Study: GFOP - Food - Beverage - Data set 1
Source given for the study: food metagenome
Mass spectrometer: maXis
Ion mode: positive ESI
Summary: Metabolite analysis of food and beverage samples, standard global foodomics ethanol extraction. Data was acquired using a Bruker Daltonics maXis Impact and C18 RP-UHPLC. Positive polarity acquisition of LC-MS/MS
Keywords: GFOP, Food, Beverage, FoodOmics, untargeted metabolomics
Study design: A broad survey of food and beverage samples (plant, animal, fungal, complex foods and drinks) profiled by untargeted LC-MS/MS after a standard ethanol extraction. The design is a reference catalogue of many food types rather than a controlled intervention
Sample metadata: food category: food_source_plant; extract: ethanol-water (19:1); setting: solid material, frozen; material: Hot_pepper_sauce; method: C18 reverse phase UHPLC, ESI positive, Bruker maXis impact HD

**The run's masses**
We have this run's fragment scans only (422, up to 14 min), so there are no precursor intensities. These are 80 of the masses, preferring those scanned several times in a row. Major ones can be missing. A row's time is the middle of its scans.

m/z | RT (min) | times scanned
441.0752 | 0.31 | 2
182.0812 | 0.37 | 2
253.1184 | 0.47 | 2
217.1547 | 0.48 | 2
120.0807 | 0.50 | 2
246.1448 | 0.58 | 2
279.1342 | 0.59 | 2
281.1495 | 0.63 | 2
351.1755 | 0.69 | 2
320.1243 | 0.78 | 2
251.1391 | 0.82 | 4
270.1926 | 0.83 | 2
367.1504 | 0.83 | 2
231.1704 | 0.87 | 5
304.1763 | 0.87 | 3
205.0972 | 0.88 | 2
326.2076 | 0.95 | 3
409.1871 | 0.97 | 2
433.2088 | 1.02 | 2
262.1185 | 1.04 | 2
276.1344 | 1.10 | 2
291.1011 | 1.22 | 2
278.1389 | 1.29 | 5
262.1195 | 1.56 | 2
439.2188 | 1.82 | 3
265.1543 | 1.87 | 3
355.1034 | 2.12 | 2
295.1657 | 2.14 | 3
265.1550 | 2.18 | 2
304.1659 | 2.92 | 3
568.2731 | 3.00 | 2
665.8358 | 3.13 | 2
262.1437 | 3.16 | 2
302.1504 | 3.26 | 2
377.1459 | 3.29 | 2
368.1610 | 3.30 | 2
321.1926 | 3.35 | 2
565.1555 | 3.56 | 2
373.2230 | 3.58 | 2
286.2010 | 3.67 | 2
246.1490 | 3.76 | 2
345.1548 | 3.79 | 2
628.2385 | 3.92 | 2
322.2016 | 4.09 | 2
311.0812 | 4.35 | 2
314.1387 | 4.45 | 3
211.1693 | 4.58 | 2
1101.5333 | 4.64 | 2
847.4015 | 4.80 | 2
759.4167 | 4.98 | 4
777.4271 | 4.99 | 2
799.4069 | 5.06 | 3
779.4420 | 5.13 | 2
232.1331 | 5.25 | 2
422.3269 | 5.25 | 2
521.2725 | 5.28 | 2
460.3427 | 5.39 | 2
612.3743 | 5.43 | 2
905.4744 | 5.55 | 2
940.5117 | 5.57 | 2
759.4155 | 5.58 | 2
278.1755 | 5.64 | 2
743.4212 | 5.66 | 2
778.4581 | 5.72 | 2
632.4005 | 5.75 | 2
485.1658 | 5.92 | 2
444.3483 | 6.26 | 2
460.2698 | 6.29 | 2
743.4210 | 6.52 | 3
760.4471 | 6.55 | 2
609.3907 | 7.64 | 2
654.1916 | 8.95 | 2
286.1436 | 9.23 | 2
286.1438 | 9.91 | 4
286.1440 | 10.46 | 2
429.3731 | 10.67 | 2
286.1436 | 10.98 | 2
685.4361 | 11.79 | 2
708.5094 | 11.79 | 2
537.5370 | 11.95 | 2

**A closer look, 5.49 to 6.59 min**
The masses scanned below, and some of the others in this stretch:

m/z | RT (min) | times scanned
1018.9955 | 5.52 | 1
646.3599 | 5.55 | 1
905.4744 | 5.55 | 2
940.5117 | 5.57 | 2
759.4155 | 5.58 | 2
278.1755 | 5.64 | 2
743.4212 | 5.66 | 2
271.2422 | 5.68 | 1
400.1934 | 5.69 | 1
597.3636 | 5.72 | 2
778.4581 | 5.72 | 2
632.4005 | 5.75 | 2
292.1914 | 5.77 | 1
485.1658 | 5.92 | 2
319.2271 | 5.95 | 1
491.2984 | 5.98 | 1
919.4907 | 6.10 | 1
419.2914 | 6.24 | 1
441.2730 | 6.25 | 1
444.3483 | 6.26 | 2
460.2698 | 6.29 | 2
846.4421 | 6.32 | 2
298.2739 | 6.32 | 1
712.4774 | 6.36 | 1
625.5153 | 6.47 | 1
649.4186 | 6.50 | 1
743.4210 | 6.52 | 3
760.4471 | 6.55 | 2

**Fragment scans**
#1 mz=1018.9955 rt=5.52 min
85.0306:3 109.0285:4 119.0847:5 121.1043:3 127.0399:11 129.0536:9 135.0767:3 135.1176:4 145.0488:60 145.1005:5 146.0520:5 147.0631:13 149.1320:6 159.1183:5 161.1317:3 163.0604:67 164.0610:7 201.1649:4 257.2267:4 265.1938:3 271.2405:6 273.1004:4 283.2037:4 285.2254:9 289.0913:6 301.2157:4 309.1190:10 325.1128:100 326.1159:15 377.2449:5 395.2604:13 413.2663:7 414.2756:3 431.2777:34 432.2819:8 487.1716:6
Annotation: Small ions: 149.1320 C11H17+, 119.0847 C9H11+.

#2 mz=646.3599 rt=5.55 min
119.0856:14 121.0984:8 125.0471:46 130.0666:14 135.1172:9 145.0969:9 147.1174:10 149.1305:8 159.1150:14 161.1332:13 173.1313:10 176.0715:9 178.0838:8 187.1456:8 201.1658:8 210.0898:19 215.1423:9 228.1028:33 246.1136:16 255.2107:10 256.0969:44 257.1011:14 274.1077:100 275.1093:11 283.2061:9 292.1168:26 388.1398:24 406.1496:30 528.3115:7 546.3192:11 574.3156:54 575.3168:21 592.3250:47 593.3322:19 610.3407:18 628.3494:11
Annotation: Losses from the precursor: H2O to 628.3494. Small ions: 161.1332 C12H17+, 147.1174 C11H15+, 145.0969 C6H13N2O2+, 135.1172 C10H15+, 119.0856 C9H11+.

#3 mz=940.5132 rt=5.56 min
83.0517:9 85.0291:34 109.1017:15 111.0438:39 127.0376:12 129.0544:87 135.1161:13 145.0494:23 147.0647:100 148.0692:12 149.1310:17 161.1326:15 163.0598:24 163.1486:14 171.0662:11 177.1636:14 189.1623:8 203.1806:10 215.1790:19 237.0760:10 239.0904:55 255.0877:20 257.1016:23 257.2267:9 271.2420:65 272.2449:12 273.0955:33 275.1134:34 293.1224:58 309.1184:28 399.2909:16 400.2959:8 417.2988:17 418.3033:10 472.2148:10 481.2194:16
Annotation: Assigned product ions: 147.0647 C6H11O4+, 129.0544 C6H9O3+. Ion formula C44H78NO20+; adduct and structure open. Confidence 1.00. Likely class: Prenol lipids.

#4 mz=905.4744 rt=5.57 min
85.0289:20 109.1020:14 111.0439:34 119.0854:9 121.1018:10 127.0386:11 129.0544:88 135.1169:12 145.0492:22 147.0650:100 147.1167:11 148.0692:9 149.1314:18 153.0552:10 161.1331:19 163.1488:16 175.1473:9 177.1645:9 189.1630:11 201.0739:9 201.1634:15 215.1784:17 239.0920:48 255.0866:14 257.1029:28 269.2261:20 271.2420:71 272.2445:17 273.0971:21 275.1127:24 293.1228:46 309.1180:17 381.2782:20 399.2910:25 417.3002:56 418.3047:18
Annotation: Fragments: 417.3002 C26H41O4+, 271.2420 C20H31+, 147.0650 C6H11O4+, 129.0544 C6H9O3+. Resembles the [M+H-H2O]+ spectrum of Capsianoside ii (C=CC(C)(CCC=C(C)CCC=C(C)CCC=C(C)COC1OC(C)C(O)C(OC2OC(COC3OC(C)C(O)C(O)C3O)C(O)C(O)C2O)C1O)OC1OC(CO)C(O)C(O)C1OC1OC(CO)C(O)C(O)C1O, m/z 1067.5269); the precursor differs by -C6H10O5. Ion formula C44H73O19+. The scaffold is a hypothesis.

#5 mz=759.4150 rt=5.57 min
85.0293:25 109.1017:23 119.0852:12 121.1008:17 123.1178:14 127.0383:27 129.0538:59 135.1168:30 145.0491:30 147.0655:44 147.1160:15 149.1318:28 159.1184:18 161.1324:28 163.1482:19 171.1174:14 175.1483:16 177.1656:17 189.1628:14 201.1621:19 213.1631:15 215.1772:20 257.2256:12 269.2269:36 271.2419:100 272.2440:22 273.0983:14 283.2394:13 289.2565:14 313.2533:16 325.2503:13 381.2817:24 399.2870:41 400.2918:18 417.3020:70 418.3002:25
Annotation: Fragments: 271.2419 C20H31+, 147.0655 C6H11O4+, 129.0538 C6H9O3+. Likely formula C38H62O15 ([M+H]+, ion C38H63O15+). Confidence 0.84.

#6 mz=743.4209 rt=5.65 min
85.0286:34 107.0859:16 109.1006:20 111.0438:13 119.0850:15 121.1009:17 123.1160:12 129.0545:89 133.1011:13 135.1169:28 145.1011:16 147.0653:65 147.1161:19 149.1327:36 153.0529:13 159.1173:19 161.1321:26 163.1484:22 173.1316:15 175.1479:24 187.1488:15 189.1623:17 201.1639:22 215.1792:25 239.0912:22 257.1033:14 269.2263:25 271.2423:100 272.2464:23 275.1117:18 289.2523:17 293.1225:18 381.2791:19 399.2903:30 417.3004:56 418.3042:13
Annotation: Assigned product ions: 417.3004 C26H41O4+, 271.2423 C20H31+, 147.0653 C6H11O4+, 129.0545 C6H9O3+. Likely formula C38H62O14 ([M+H]+, ion C38H63O14+). Confidence 0.77.

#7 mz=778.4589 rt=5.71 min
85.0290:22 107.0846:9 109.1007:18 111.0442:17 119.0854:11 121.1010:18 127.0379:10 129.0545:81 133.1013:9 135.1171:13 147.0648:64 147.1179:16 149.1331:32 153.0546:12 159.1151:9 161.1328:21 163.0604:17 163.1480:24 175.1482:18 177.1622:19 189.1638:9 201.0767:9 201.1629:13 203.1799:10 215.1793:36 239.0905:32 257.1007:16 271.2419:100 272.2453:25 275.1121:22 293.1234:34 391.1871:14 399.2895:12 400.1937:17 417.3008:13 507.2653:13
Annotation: Assigned product ions: 271.2419 C20H31+, 215.1793 C16H23+, 147.0648 C6H11O4+, 129.0545 C6H9O3+. Likely formula C38H64O15 ([M+NH4]+, ion C38H68NO15+). Confidence 0.99.

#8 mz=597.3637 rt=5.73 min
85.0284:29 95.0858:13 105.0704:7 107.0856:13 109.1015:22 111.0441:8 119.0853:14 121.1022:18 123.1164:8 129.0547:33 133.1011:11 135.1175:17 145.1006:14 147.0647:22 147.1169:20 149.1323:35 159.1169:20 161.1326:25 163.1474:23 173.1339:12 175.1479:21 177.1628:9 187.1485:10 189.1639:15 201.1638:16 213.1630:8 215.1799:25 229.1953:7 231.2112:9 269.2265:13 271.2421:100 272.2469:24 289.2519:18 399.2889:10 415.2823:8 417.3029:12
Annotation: Fragments: 271.2421 C20H31+, 149.1323 C11H17+, 129.0547 C6H9O3+, 85.0284 C4H5O2+. Ion formula C32H53O10+; adduct and structure open. Confidence 1.00. Likely class: Prenol lipids.

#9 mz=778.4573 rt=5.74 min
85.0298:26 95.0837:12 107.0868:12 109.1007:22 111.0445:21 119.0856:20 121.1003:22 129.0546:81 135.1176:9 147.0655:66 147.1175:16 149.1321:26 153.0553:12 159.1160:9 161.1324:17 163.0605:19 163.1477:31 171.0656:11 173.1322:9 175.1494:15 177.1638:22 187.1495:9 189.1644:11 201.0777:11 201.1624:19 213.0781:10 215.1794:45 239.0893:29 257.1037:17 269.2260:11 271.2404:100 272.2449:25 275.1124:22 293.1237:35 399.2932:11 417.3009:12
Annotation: Fragment formulas: 293.1237 C12H21O8+, 215.1794 C16H23+, 147.0655 C6H11O4+, 129.0546 C6H9O3+. Likely formula C38H64O15 ([M+NH4]+, ion C38H68NO15+). Confidence 0.99. Likely class: Prenol lipids.

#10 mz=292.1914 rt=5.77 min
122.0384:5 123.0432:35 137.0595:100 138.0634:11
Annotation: Ion formula C17H26NO3+; adduct and structure open. A better scan would help confirm this. Confidence 0.94.

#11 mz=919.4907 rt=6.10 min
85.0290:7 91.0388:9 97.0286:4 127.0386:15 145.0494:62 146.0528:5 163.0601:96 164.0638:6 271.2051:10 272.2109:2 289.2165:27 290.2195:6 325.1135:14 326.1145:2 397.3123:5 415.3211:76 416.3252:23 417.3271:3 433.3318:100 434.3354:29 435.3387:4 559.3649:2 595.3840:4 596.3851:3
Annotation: Assigned ions: 433.3318 C27H45O4+, 163.0601 C6H11O5+. Likely formula C45H74O19 ([M+H]+, ion C45H75O19+). Confidence 0.95.
Candidates for C45H74O19 [M+H]+, with the chance of each:
  0.04 CC1=C(CCC(C)COC2OC(CO)C(O)C(O)C2O)OC2CC3C4CCC5CC(OC6OC(CO)C(O)C(O)C6OC6OC(CO)C(O)C(O)C6O)C(O)CC5(C)C4CCC3(C)C12
  0.04 CC1CCC2(OC1)OC1CC3C4CCC5CC(OC6OC(CO)C(O)C(OC7OC(CO)C(O)C(O)C7OC7OC(CO)C(O)C(O)C7O)C6O)C(O)CC5(C)C4CCC3(C)C1C2C
  0.03 CC1CCC2(OC1)OC1CC3C4CCC5CC(OC6OC(CO)C(OC7OC(CO)C(O)C(O)C7O)C(O)C6OC6OC(CO)C(O)C(O)C6O)C(O)CC5(C)C4CCC3(C)C1C2C
  0.89 other

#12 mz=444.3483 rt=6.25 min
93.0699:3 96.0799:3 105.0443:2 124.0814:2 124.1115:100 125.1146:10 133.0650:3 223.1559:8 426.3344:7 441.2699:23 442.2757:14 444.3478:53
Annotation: Tentative formulas, best first: C28H46NO3+ 0.93. If right, neutral C28H45NO3, [M+H]+. If C28H46NO3+: assigned ions: 426.3344 C28H44NO2+, 124.1115 C8H14N+.

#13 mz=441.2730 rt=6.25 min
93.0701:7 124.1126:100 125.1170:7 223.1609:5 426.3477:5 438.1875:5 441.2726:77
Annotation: Likely formula C24H38N2O4 ([M+Na]+, ion C24H38N2NaO4+). Another ion of the same compound would help confirm this. Confidence 0.78.

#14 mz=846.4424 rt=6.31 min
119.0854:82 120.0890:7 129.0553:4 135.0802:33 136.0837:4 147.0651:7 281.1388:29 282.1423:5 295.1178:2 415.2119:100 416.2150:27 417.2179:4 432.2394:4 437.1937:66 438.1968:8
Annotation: Ion formula probably C48H64NO12+. Another ion of the same compound would help confirm this. Confidence 0.69.

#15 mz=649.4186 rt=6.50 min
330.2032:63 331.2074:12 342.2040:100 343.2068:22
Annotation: Tentative formulas, best first: C37H58N2NaO6+ 0.12.

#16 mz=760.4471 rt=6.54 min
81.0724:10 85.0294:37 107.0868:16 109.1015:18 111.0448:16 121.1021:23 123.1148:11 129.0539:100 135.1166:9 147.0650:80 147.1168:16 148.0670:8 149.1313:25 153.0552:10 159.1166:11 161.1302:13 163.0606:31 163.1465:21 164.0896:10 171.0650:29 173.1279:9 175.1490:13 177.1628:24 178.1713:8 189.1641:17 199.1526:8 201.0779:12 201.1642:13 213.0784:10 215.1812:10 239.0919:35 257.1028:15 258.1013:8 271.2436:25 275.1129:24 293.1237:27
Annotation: Likely formula C38H62O14 ([M+NH4]+, ion C38H66NO14+). Confidence 0.98. Likely class: Prenol lipids.

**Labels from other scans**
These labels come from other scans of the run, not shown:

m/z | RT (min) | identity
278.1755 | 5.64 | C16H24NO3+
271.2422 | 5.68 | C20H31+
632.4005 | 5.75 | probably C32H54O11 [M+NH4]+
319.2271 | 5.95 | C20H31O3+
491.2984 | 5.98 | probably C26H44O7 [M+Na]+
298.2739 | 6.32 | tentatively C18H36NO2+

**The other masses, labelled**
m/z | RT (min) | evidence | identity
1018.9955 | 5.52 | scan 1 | unlabelled
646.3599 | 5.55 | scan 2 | unlabelled
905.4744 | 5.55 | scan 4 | C44H73O19+
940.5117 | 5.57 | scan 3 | C44H78NO20+
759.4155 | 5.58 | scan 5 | probably C38H62O15 [M+H]+
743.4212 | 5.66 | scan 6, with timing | probably [M+H-H2O]+ of the molecule that gives 778.4581 (C38H64O15)
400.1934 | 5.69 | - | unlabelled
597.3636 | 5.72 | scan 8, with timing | probably [M+H-H2O]+ of the molecule that gives 632.4005 (C32H54O11)
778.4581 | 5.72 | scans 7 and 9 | probably C38H64O15 [M+NH4]+
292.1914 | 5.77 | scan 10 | probably C17H26NO3+
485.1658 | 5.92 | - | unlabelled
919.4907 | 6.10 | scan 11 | probably C45H74O19 [M+H]+
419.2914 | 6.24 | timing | probably [M+H]+ of the molecule that gives 441.2730 (C24H38N2O4)
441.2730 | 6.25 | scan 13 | probably C24H38N2O4 [M+Na]+
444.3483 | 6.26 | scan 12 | unlabelled
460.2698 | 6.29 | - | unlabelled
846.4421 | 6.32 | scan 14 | tentatively C48H64NO12+
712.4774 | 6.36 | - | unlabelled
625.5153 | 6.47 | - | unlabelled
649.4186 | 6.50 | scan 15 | unlabelled
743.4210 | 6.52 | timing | probably [M+H]+ of the molecule that gives 760.4471 (C38H62O14)
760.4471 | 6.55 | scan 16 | probably C38H62O14 [M+NH4]+

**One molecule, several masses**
- At 5.72 min, 2 masses probably come from one molecule, C38H64O15: 778.4581 [M+NH4]+ and 743.4212 [M+H-H2O]+.
- At 5.75 min, 2 masses probably come from one molecule, C32H54O11: 632.4005 [M+NH4]+ and 597.3636 [M+H-H2O]+.
- At 6.25 min, 2 masses probably come from one molecule, C24H38N2O4: 441.2730 [M+Na]+ and 419.2914 [M+H]+.
- At 6.55 min, 2 masses probably come from one molecule, C38H62O14: 760.4471 [M+NH4]+ and 743.4210 [M+H]+.